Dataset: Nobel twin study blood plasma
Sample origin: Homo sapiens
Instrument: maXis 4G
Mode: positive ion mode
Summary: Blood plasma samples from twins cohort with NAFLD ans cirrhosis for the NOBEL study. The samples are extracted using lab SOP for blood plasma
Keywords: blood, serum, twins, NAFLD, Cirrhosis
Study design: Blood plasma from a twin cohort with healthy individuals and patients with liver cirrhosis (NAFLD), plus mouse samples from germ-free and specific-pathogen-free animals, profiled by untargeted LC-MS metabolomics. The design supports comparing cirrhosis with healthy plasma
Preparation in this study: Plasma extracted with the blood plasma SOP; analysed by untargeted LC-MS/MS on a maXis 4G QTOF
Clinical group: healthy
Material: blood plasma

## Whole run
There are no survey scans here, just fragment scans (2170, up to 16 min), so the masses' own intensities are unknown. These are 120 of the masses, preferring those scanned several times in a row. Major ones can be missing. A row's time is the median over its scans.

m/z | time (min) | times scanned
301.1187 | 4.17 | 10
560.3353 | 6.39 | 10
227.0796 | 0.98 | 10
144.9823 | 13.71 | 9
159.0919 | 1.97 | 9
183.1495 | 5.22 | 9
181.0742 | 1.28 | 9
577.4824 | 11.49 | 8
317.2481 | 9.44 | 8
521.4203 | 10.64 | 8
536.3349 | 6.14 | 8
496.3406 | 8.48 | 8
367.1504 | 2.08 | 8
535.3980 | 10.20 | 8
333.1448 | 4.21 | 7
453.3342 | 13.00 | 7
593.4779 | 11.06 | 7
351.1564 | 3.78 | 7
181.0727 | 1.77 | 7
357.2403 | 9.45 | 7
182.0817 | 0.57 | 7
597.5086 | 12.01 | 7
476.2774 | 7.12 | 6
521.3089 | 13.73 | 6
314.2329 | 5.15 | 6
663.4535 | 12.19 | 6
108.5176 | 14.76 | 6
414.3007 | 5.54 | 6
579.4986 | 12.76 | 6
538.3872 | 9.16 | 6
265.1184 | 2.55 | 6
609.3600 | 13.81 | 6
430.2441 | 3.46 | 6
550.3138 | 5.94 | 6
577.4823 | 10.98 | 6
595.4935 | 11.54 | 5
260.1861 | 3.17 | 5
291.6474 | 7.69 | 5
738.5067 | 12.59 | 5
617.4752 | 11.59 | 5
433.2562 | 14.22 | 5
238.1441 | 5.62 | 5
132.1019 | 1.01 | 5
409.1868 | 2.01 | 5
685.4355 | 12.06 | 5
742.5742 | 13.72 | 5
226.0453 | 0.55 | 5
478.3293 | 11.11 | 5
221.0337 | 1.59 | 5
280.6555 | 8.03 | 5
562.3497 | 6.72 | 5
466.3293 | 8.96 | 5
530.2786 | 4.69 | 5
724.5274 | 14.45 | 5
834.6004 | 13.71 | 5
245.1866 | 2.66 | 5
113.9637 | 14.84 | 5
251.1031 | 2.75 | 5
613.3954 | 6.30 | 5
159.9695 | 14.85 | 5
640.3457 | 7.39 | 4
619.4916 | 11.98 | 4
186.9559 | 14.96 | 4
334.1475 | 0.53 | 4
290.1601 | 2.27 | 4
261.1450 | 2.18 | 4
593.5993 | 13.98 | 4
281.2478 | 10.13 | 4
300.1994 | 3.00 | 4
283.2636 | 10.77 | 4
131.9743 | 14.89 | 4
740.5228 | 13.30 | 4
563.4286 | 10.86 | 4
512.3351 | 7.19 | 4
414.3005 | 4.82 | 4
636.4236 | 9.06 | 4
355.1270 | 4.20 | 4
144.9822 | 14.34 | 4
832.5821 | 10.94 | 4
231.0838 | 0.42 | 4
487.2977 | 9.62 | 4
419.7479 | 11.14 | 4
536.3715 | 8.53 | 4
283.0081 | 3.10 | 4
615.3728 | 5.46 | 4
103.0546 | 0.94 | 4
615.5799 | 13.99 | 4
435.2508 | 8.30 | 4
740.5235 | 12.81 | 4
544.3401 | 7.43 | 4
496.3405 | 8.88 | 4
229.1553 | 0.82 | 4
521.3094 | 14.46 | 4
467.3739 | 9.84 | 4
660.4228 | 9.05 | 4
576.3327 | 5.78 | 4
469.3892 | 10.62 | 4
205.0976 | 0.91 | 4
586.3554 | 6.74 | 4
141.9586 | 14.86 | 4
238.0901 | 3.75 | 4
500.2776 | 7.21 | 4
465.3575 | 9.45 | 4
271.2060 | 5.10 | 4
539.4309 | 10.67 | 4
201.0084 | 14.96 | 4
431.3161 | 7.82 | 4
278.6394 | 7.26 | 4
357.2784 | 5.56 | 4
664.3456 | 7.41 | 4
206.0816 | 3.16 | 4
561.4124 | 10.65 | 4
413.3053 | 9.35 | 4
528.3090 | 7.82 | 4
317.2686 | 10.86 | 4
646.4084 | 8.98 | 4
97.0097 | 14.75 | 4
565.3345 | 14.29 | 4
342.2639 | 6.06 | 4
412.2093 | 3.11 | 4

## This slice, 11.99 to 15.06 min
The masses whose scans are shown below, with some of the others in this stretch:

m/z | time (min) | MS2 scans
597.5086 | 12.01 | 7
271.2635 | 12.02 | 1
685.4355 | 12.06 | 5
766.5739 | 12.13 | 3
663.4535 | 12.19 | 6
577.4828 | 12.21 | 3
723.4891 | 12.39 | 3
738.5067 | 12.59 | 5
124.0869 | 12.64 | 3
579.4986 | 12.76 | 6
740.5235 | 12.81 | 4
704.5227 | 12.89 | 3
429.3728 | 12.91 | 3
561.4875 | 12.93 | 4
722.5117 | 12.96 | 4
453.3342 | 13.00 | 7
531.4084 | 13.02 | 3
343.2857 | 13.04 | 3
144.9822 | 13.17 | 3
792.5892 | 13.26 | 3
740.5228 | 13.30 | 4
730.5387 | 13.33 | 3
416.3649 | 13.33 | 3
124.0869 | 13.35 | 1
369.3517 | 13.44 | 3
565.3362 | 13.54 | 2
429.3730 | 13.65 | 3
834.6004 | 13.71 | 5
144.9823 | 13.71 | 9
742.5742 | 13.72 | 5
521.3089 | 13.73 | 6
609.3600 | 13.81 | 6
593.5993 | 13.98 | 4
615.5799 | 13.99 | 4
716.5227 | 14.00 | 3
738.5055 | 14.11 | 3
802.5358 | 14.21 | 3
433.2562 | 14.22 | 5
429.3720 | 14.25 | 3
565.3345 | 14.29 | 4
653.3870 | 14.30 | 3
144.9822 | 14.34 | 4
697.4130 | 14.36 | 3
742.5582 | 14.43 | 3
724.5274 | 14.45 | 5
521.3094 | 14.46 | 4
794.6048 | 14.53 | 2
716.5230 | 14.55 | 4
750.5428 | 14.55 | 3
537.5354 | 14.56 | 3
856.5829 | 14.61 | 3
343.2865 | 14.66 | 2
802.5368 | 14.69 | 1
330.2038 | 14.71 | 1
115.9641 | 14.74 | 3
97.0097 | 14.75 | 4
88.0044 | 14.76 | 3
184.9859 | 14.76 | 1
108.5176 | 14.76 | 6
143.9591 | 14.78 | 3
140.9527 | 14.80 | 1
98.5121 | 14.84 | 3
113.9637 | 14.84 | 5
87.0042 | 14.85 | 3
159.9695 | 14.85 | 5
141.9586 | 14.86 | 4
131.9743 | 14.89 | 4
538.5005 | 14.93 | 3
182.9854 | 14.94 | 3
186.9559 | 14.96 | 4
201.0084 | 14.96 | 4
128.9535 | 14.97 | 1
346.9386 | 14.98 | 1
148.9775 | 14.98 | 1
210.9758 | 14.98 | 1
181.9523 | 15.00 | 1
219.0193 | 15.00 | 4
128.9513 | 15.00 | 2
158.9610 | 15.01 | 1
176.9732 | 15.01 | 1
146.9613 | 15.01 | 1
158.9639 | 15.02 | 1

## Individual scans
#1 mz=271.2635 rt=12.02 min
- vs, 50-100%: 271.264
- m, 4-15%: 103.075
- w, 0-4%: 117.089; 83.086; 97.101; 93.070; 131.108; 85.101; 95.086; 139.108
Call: Ion C17H35O2+, likely [M+H]+ of C17H34O2; structure open.
Assigned peaks:
- 271.264 precursor
- 103.075 C5H11O2+ (C12H24 lost)
- 97.101 C7H13+ (C10H22O2 lost)
- 95.086 C7H11+
- 93.070 C7H9+
- 85.101 C6H13+ (C11H22O2 lost)
- 83.086 C6H11+ (C11H24O2 lost)
Chance of each structure for C17H34O2 [M+H]+:
- 0.18 Methyl hexadecanoate, CCCCCCCCCCCCCCCC(=O)OC
- 0.82 none of these

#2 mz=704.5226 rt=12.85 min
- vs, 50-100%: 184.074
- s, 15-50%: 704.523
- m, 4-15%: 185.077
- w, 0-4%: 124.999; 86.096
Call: Ion C38H75NO8P+, likely [M+H]+ of C38H74NO8P; structure open. Likely class: Glycerophospholipids.
Assigned peaks:
- 704.523 precursor
- 184.074 C5H15NO4P+

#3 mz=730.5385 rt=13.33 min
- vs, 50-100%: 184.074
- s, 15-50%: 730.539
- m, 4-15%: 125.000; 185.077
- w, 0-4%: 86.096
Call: Ion formula C40H77NO8P+; adduct and structure open. Likely class: Glycerophospholipids.
Assigned peaks:
- 730.539 precursor
- 184.074 C5H15NO4P+
- 125.000 C2H6O4P+

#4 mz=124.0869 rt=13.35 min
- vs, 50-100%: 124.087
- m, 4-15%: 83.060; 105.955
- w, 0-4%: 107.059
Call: Ion formula C6H10N3+; adduct and structure open. Likely class: Diazines.
Assigned peaks:
- 124.087 precursor
- 83.060 C4H7N2+ (C2H3N lost)

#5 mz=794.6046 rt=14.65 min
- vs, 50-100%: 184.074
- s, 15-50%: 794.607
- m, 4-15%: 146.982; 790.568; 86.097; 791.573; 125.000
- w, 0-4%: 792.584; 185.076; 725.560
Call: Ion formula probably C46H85NO7P+. Likely class: Glycerophospholipids.
Assigned peaks:
- 794.607 precursor
- 184.074 C5H15NO4P+
- 125.000 C2H6O4P+
- 86.097 C5H12N+

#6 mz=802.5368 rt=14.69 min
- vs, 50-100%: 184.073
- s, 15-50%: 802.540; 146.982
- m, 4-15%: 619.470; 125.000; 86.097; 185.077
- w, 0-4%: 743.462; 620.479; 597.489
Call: Ion formula probably C44H78NNaO8P+. Likely class: Glycerophospholipids.
Assigned peaks:
- 802.540 precursor
- 146.982 C2H5NaO4P+

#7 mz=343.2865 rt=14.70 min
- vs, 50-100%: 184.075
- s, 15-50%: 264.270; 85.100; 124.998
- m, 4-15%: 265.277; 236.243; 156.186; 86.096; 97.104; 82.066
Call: Low-mass fragments fit 86.096 C5H12N+, 82.066 C5H8N+.

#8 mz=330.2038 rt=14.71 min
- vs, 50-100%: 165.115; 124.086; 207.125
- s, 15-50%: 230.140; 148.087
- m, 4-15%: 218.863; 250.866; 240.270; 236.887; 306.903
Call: Not annotated.

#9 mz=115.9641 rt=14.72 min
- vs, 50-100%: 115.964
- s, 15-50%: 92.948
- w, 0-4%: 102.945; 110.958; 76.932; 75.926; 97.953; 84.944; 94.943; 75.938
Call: Reads as inorganic or metal-containing ion.

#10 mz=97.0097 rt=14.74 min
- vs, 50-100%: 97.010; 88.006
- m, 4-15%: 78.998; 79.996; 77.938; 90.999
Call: Ion formula C2H3F2O2+; adduct and structure open. A better scan would help confirm this.

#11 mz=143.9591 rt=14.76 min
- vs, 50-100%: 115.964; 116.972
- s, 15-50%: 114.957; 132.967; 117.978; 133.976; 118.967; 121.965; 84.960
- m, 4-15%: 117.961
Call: Reads as inorganic or metal-containing ion.

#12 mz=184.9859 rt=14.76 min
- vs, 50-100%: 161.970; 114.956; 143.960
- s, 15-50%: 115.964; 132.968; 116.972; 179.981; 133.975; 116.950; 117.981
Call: Reads as inorganic or metal-containing ion.

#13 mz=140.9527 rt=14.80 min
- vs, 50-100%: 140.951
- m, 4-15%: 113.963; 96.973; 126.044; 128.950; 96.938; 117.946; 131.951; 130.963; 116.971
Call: Reads as inorganic or metal-containing ion.

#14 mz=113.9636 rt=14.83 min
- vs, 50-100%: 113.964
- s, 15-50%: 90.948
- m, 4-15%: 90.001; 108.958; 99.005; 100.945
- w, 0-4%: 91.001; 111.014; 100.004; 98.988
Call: Reads as inorganic or metal-containing ion.

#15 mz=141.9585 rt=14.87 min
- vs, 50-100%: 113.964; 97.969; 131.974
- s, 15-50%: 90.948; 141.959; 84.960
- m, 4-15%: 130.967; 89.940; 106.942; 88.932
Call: Reads as inorganic or metal-containing ion.

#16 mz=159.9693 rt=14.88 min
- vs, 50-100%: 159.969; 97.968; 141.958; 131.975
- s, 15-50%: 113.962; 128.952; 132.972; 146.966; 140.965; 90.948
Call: Reads as inorganic or metal-containing ion.

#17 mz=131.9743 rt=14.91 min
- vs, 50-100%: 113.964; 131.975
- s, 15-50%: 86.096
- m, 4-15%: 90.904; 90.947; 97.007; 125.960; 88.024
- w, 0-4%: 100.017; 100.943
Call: Reads as inorganic or metal-containing ion.

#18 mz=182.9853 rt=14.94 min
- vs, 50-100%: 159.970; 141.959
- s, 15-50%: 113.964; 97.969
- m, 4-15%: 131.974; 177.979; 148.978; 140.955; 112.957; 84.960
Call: Reads as inorganic or metal-containing ion.

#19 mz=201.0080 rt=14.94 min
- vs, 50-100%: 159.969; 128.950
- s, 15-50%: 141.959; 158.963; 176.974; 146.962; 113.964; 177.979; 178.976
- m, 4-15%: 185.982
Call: Reads as inorganic or metal-containing ion.

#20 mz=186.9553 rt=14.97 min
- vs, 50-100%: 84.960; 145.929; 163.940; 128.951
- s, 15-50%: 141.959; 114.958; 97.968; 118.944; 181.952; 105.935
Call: Reads as inorganic or metal-containing ion.

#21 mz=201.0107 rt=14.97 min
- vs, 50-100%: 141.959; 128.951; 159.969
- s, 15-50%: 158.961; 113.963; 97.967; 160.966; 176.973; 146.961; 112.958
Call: Reads as inorganic or metal-containing ion.

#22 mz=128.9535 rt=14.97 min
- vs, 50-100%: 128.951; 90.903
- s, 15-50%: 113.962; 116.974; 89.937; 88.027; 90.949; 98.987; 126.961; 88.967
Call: Reads as inorganic or metal-containing ion.

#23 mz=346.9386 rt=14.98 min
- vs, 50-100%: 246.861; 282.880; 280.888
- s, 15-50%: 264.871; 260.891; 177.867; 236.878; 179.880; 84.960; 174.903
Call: Reads as inorganic or metal-containing ion.

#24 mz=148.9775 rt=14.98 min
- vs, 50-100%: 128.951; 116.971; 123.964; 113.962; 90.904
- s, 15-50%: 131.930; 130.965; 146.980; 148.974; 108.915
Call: Reads as inorganic or metal-containing ion.

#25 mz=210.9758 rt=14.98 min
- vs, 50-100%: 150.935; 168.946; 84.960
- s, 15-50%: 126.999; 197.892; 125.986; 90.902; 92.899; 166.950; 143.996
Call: Reads as inorganic or metal-containing ion.

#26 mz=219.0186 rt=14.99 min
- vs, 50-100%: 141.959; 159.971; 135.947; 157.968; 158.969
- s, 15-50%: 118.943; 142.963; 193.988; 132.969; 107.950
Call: Reads as inorganic or metal-containing ion.

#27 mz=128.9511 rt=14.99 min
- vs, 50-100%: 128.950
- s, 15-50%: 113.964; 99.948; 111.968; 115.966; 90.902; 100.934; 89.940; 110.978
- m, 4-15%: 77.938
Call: Reads as inorganic or metal-containing ion.

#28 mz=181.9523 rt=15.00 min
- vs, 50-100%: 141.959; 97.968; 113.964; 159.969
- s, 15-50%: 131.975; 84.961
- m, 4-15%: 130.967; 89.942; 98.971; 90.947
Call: Reads as inorganic or metal-containing ion.

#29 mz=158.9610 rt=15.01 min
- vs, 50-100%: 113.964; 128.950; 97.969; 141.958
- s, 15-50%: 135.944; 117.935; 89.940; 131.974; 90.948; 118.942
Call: Reads as inorganic or metal-containing ion.

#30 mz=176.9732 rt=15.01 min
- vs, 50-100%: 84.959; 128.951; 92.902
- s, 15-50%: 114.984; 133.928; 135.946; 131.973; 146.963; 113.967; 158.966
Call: Reads as inorganic or metal-containing ion.

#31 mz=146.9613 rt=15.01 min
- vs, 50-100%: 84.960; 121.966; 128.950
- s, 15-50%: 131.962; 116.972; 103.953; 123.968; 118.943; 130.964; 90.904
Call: Reads as inorganic or metal-containing ion.

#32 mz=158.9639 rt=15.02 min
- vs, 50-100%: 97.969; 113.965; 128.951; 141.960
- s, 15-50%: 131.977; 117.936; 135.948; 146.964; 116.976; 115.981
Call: Reads as salt cluster ion.

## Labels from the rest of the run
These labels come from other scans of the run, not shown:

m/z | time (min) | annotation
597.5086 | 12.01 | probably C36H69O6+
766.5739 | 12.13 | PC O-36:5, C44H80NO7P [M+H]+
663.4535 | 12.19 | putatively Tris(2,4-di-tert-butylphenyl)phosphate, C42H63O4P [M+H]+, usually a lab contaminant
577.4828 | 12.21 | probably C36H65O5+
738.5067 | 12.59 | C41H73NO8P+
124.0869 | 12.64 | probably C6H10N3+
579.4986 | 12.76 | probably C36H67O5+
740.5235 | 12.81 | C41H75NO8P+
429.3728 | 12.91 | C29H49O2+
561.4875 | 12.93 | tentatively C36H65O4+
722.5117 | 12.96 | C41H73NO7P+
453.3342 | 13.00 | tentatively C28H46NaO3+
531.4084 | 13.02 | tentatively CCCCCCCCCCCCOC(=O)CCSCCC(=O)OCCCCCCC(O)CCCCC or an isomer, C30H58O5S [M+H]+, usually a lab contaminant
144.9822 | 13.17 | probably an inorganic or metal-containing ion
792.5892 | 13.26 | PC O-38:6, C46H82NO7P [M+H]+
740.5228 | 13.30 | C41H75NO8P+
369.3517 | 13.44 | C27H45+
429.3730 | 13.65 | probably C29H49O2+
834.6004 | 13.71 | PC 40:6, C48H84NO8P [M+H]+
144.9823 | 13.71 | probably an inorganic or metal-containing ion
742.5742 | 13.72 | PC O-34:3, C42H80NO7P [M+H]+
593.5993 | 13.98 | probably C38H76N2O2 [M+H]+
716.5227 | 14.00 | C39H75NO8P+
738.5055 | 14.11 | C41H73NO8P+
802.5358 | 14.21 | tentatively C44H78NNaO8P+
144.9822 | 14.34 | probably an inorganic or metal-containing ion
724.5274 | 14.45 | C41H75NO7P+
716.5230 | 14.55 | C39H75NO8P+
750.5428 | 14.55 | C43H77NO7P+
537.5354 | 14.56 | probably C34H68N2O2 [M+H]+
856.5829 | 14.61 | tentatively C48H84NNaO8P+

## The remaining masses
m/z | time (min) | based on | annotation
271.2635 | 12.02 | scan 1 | probably C17H34O2 [M+H]+
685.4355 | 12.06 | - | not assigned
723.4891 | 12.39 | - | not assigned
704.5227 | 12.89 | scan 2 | probably C38H74NO8P [M+H]+
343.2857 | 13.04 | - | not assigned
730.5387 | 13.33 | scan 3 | C40H77NO8P+
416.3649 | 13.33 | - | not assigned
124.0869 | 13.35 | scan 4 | C6H10N3+
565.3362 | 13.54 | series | probably an ethoxylated polymer, one of a series 44.026 Da apart in neutral mass
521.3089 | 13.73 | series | probably an ethoxylated polymer, one of a series 44.026 Da apart in neutral mass
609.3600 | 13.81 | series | probably an ethoxylated polymer, one of a series 44.026 Da apart in neutral mass
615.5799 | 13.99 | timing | probably [M+Na]+ of the molecule that gives 593.5993 (C38H76N2O2)
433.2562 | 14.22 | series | probably an ethoxylated polymer, one of a series 44.026 Da apart in neutral mass
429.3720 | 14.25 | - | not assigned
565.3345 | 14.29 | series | probably an ethoxylated polymer, one of a series 44.026 Da apart in neutral mass
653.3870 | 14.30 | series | probably an ethoxylated polymer, one of a series 44.026 Da apart in neutral mass
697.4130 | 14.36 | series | probably an ethoxylated polymer, one of a series 44.026 Da apart in neutral mass
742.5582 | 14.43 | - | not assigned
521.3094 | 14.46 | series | probably an ethoxylated polymer, one of a series 44.026 Da apart in neutral mass
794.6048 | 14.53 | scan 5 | tentatively C46H85NO7P+
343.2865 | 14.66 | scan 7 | not assigned
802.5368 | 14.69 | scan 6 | tentatively C44H78NNaO8P+
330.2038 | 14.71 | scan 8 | not assigned
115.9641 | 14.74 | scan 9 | probably an inorganic or metal-containing ion
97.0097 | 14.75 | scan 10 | probably C2H3F2O2+
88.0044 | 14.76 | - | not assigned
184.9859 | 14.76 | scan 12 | probably an inorganic or metal-containing ion
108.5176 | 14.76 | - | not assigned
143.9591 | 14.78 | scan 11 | probably an inorganic or metal-containing ion
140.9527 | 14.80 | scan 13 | probably an inorganic or metal-containing ion
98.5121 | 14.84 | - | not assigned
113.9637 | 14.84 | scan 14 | probably an inorganic or metal-containing ion
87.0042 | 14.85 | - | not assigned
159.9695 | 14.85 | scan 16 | probably an inorganic or metal-containing ion
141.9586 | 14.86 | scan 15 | probably an inorganic or metal-containing ion
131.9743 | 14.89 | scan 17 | probably an inorganic or metal-containing ion
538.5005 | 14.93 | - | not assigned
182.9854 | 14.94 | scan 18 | probably an inorganic or metal-containing ion
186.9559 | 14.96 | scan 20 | probably an inorganic or metal-containing ion
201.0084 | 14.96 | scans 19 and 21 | probably an inorganic or metal-containing ion
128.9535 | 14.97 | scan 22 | probably an inorganic or metal-containing ion
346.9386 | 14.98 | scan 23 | probably an inorganic or metal-containing ion
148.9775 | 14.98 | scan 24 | probably an inorganic or metal-containing ion
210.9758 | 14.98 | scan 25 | probably an inorganic or metal-containing ion
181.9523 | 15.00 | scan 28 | probably an inorganic or metal-containing ion
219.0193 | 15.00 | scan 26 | probably an inorganic or metal-containing ion
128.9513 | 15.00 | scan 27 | probably an inorganic or metal-containing ion
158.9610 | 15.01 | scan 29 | probably an inorganic or metal-containing ion
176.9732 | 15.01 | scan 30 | probably an inorganic or metal-containing ion
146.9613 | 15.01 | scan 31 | probably an inorganic or metal-containing ion
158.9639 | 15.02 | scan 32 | probably a salt cluster ion

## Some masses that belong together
- At 13.98 min, 2 masses probably come from one molecule, C38H76N2O2: 593.5993 [M+H]+ and 615.5799 [M+Na]+.